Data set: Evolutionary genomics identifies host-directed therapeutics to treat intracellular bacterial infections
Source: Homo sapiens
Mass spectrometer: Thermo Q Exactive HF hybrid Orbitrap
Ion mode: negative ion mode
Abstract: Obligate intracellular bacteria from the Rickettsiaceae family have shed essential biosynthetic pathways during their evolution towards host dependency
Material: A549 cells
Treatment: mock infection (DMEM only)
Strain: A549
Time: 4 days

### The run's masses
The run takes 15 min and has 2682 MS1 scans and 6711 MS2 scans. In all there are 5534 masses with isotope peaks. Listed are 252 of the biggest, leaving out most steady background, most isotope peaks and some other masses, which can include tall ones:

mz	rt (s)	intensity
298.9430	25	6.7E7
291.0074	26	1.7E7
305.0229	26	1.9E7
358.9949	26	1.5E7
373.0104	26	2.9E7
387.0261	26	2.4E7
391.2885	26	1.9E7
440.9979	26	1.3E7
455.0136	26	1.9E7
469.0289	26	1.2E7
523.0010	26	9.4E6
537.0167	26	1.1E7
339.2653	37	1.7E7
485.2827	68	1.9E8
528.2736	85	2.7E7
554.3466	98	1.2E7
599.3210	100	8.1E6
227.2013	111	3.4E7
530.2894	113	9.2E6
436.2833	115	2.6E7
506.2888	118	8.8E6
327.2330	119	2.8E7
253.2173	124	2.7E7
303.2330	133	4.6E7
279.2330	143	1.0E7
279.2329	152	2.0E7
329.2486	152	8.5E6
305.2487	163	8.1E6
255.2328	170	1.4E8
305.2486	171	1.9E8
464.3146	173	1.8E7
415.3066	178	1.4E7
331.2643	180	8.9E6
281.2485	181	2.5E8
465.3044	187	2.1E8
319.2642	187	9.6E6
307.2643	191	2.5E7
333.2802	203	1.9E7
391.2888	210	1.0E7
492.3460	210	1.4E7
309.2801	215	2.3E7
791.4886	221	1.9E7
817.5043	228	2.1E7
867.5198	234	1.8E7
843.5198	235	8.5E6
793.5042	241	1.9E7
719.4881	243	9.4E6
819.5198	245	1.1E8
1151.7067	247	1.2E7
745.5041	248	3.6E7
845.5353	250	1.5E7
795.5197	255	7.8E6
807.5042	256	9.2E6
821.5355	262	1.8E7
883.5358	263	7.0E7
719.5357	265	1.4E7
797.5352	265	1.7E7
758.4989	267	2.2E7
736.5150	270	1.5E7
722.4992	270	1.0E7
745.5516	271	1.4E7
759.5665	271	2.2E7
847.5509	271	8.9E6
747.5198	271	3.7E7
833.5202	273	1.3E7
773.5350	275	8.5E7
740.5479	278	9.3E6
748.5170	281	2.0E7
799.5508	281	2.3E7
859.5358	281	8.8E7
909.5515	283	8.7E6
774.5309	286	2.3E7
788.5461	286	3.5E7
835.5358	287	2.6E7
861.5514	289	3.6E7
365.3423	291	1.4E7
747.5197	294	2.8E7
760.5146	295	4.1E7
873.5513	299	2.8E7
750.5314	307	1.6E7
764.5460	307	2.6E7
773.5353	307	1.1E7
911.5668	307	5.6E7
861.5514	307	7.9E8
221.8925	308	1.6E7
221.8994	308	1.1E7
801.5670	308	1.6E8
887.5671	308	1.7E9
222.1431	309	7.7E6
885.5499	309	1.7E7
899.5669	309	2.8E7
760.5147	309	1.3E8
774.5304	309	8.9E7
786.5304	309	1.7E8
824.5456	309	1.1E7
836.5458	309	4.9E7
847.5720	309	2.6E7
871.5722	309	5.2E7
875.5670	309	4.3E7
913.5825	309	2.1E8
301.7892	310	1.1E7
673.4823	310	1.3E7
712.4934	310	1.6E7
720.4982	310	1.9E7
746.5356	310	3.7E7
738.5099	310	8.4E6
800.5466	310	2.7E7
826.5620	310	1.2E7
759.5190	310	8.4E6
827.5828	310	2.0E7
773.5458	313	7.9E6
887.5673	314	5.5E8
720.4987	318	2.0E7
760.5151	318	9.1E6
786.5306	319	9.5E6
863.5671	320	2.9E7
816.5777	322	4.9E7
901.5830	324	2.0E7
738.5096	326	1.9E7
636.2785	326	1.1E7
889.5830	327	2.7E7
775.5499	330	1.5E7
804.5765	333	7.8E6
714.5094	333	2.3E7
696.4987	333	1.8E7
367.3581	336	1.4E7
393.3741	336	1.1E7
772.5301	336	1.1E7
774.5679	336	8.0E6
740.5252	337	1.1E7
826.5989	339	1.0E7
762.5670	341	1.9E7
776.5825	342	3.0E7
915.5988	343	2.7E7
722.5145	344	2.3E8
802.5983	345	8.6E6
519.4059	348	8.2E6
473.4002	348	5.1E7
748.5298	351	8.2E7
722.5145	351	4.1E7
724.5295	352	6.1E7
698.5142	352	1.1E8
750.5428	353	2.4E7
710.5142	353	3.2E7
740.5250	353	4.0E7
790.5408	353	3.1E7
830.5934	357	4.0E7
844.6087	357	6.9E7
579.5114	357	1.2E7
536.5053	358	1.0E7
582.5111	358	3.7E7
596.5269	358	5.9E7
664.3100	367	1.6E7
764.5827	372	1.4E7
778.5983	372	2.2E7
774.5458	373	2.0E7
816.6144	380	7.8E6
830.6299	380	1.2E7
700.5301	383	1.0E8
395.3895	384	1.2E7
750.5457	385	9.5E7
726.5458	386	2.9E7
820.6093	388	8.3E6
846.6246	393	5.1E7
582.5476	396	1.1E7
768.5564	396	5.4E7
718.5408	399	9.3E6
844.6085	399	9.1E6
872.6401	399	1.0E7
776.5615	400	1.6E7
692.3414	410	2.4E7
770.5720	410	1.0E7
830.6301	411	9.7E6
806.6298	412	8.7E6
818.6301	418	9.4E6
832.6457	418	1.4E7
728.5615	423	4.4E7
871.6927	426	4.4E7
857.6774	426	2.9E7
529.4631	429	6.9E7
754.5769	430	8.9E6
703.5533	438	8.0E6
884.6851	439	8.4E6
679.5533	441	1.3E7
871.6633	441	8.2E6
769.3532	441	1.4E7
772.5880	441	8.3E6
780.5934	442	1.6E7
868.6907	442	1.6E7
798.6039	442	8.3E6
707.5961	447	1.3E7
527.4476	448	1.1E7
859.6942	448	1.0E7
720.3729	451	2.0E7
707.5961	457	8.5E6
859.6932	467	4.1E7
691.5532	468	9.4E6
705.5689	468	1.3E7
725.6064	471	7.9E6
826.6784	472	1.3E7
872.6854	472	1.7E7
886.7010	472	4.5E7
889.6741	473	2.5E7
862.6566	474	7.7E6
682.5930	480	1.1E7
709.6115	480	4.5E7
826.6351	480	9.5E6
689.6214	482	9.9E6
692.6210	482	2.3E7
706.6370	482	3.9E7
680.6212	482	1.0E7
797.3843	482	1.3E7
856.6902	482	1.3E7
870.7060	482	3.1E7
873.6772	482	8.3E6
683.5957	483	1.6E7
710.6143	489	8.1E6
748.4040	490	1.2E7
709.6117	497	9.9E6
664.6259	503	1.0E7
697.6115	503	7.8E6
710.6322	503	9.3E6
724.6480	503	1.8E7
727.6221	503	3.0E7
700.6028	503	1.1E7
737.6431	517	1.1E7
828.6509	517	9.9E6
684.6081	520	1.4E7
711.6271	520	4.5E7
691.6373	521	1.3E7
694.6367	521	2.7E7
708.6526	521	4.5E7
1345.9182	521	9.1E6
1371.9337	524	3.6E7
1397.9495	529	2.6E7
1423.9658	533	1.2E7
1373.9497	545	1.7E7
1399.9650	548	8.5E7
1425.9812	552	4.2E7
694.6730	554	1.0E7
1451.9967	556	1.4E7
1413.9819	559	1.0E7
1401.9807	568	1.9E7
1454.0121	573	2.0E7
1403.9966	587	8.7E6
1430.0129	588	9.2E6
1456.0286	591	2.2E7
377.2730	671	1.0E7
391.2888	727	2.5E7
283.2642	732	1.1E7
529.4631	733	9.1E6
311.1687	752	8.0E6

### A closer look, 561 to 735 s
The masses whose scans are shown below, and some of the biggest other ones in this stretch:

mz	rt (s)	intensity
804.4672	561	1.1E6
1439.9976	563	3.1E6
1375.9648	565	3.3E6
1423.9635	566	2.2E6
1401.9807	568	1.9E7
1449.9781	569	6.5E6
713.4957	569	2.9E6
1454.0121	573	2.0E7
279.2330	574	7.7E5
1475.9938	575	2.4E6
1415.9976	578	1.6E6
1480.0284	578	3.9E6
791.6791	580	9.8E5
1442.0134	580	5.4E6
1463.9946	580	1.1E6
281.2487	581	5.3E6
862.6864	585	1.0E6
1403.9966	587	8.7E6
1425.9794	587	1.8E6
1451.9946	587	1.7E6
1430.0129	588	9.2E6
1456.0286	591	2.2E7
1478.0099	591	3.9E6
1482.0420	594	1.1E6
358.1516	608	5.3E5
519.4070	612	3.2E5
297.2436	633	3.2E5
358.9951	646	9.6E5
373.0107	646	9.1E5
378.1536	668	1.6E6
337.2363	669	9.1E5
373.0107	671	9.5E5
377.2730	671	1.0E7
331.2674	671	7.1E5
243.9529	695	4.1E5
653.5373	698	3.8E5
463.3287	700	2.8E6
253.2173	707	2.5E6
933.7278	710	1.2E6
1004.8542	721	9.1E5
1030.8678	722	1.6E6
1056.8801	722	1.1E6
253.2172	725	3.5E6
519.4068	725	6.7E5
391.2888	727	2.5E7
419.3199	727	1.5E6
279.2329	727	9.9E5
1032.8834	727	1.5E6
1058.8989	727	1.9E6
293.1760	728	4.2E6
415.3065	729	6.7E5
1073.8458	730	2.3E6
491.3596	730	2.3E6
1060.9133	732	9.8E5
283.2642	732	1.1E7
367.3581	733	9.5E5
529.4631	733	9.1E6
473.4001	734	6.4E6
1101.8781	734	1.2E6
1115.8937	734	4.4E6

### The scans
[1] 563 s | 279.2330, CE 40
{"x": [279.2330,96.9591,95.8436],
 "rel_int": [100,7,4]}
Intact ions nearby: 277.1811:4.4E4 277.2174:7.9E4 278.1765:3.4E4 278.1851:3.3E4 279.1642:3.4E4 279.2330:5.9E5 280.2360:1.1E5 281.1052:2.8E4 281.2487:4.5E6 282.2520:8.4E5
Best ion formula, uncertain: C18H31O2-. A better scan would help confirm this.

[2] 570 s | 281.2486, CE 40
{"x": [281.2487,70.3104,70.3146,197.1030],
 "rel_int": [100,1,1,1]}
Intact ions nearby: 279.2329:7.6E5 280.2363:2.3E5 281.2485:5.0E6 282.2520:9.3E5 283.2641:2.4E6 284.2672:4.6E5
Best ion formula, uncertain: C18H33O2-. A better scan would help confirm this.

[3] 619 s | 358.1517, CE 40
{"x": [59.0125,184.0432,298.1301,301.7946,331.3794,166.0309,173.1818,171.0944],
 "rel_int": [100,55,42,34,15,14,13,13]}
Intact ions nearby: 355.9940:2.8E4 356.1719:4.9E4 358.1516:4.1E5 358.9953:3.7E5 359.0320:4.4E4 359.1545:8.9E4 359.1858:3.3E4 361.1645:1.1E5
Reads as metal adduct ion.

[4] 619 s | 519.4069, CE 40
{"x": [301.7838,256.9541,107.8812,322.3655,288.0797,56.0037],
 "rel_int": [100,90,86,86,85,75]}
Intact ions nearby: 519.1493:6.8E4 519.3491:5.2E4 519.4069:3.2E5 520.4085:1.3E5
Best ion formula, uncertain: C32H55O5-. A better scan would help confirm this. Some main peaks are unassigned, so the spectrum may be mixed.

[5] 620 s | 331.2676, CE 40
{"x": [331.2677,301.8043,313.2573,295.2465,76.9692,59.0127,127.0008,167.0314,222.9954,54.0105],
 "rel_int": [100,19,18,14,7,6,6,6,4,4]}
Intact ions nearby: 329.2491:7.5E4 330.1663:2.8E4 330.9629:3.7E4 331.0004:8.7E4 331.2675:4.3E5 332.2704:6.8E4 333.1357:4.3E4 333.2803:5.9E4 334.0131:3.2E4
Losses from the precursor: H2O to 313.2573, 2 H2O to 295.2465.

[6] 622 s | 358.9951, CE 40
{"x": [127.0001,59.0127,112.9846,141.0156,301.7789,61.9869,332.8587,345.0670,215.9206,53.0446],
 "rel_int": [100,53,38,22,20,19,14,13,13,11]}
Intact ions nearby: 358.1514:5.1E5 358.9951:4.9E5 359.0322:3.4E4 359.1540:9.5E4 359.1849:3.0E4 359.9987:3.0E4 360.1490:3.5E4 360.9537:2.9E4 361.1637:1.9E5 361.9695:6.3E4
Probably not a sample metabolite as such: salt cluster ion, C8H9O8F3Na3-.

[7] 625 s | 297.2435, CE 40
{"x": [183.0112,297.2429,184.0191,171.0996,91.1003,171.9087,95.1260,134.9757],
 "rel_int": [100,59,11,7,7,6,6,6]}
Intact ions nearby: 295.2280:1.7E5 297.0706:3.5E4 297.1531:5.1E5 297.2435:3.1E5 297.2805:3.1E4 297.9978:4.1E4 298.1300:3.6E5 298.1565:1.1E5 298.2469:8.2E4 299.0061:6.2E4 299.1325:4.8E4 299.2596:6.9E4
Ion formula C18H33O3-; adduct and structure open. A better scan would help confirm this. The spectrum may be mixed.

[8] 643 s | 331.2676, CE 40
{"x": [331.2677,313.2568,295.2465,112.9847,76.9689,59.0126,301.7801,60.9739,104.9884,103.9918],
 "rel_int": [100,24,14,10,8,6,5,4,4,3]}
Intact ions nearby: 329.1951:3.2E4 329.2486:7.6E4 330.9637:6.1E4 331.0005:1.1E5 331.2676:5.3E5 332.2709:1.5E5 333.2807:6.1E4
Losses from the precursor: H2O to 313.2568, 2 H2O to 295.2465.

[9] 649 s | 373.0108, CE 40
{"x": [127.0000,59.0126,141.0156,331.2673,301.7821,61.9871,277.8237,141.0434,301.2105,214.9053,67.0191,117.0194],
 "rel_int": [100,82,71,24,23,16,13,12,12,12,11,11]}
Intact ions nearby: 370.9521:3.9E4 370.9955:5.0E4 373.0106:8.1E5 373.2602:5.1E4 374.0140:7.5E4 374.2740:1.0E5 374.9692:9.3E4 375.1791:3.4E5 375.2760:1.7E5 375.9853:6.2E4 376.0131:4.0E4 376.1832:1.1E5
Unknown.

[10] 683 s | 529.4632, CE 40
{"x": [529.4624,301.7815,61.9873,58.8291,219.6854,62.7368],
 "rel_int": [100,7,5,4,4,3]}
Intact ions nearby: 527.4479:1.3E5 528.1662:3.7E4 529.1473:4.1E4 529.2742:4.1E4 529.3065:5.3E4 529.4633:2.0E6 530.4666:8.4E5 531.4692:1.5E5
Best ion formula, uncertain: C35H61O3-. A better scan would help confirm this.

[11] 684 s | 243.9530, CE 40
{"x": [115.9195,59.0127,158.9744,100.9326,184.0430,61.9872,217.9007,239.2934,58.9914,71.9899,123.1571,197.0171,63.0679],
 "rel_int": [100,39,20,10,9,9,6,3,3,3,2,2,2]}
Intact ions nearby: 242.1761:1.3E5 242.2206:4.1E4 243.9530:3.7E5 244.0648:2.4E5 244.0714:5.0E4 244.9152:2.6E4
Reads as inorganic or metal-containing ion.

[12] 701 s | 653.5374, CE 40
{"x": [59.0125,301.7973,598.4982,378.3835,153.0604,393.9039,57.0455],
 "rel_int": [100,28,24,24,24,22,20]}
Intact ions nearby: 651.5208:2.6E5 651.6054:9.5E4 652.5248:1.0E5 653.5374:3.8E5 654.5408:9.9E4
Best ion formula, uncertain: C39H73O7-. A better scan would help confirm this.

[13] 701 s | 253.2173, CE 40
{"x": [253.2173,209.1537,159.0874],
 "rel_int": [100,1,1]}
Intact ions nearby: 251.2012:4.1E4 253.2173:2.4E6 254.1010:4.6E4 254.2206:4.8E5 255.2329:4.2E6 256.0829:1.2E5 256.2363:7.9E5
Best ion formula, uncertain: C16H29O2-. A better scan would help confirm this.
Annotated peaks: 253.2173 C16H29O2- precursor | 209.1537 C13H21O2-

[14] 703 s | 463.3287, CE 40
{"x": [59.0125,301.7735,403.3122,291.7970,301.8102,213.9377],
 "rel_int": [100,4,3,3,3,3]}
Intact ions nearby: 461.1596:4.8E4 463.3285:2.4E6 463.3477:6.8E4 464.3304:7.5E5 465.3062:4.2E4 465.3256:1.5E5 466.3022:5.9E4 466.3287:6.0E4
Best ion formula, uncertain: C24H47O8-. A better scan would help confirm this.

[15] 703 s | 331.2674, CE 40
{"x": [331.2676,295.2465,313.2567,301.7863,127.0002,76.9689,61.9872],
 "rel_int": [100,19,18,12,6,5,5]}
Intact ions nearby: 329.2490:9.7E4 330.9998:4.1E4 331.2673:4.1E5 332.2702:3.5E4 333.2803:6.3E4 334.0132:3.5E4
Best ion formula, uncertain: C19H39O2S-. A better scan would help confirm this.
Annotated peaks: 331.2676 C19H39O2S- precursor | 313.2567 C19H37OS- | 295.2465 C19H35S-

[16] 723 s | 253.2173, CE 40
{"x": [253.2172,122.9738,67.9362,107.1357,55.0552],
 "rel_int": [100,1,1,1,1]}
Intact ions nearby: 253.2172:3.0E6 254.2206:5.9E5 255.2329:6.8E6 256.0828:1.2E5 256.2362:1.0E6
Best ion formula, uncertain: C16H29O2-. A better scan would help confirm this.

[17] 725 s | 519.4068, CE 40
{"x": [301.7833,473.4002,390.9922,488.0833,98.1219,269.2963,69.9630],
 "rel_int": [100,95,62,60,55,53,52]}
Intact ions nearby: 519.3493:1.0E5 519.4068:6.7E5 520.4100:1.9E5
Best ion formula, uncertain: C32H55O5-. A better scan would help confirm this. Some main peaks are unassigned, so the spectrum may be mixed.

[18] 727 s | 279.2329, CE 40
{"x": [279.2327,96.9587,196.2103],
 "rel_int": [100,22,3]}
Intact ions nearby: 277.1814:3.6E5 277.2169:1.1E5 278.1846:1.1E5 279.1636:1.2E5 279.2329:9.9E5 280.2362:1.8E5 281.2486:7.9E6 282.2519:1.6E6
Ion formula C18H31O2-; adduct and structure open. A better scan would help confirm this.

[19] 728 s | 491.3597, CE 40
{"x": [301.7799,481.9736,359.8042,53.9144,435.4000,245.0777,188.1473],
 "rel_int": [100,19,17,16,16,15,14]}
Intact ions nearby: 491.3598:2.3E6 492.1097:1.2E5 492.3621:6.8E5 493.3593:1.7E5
Best ion formula, uncertain: C26H51O8-. A better scan would help confirm this. Some main peaks are unassigned, so the spectrum may be mixed.

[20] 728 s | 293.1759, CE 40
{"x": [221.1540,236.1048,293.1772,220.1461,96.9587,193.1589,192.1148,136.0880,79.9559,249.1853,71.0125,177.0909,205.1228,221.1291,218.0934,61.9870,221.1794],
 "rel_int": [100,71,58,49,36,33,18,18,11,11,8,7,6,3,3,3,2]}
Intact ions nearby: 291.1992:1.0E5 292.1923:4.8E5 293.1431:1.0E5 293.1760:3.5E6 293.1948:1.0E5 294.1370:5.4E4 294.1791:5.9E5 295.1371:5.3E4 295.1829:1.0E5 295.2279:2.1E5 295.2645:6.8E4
Losses from the precursor: CO2 to 249.1853. Candidate ion formulas, none certain: C17H25O4-, score 0.86. Assuming C17H25O4-: fragment formulas: 249.1853 C16H25O2-, 221.1540 C14H21O2-, 205.1228 C13H17O2-, 193.1589 C13H21O-. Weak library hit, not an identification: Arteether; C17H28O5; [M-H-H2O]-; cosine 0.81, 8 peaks.

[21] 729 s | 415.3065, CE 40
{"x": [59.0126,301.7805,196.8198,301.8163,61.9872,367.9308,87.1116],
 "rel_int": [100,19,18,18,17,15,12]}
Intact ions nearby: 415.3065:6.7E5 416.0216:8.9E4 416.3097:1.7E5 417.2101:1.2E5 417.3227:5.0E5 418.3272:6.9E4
Best ion formula, uncertain: C23H43O6-. A better scan would help confirm this.

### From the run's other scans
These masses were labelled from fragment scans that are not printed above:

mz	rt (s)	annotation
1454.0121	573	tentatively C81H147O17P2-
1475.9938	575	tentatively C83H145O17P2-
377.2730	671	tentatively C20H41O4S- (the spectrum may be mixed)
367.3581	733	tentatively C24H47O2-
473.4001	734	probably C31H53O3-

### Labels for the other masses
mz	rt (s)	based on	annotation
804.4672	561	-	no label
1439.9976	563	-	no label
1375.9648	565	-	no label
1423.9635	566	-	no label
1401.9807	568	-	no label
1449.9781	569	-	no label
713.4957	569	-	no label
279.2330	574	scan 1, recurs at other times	tentatively C18H31O2- (perhaps background, or a peak's tail)
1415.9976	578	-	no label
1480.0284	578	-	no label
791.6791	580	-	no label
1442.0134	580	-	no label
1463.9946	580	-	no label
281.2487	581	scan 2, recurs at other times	tentatively C18H33O2- (perhaps background, or a peak's tail)
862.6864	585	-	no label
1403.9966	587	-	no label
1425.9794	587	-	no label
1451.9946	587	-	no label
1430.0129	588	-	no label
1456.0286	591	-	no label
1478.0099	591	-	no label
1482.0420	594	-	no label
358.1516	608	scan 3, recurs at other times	probably a metal adduct ion (perhaps background, or a peak's tail)
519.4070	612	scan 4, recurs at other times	tentatively C32H55O5- (the spectrum may be mixed) (perhaps background, or a peak's tail)
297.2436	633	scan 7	probably C18H33O3- (the spectrum may be mixed)
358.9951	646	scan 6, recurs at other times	probably a salt cluster ion (perhaps background, or a peak's tail)
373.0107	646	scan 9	no label
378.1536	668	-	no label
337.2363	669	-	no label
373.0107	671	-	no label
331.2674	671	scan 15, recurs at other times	tentatively C19H39O2S- (perhaps background, or a peak's tail)
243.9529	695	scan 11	probably an inorganic or metal-containing ion
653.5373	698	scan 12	tentatively C39H73O7-
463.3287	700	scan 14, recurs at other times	tentatively C24H47O8- (perhaps background, or a peak's tail)
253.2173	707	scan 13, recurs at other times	tentatively C16H29O2- (perhaps background, or a peak's tail)
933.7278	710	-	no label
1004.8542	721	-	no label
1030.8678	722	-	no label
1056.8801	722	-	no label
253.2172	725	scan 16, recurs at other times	tentatively C16H29O2- (perhaps background, or a peak's tail)
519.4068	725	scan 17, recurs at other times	tentatively C32H55O5- (the spectrum may be mixed) (perhaps background, or a peak's tail)
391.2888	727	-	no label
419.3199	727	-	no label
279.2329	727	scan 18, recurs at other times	probably C18H31O2- (perhaps background, or a peak's tail)
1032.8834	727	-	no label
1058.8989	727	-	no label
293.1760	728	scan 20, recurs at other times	no label (perhaps background, or a peak's tail)
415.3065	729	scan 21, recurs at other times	tentatively C23H43O6- (perhaps background, or a peak's tail)
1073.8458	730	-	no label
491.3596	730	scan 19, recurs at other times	tentatively C26H51O8- (the spectrum may be mixed) (perhaps background, or a peak's tail)
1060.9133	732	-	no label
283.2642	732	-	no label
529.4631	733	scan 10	tentatively C35H61O3-
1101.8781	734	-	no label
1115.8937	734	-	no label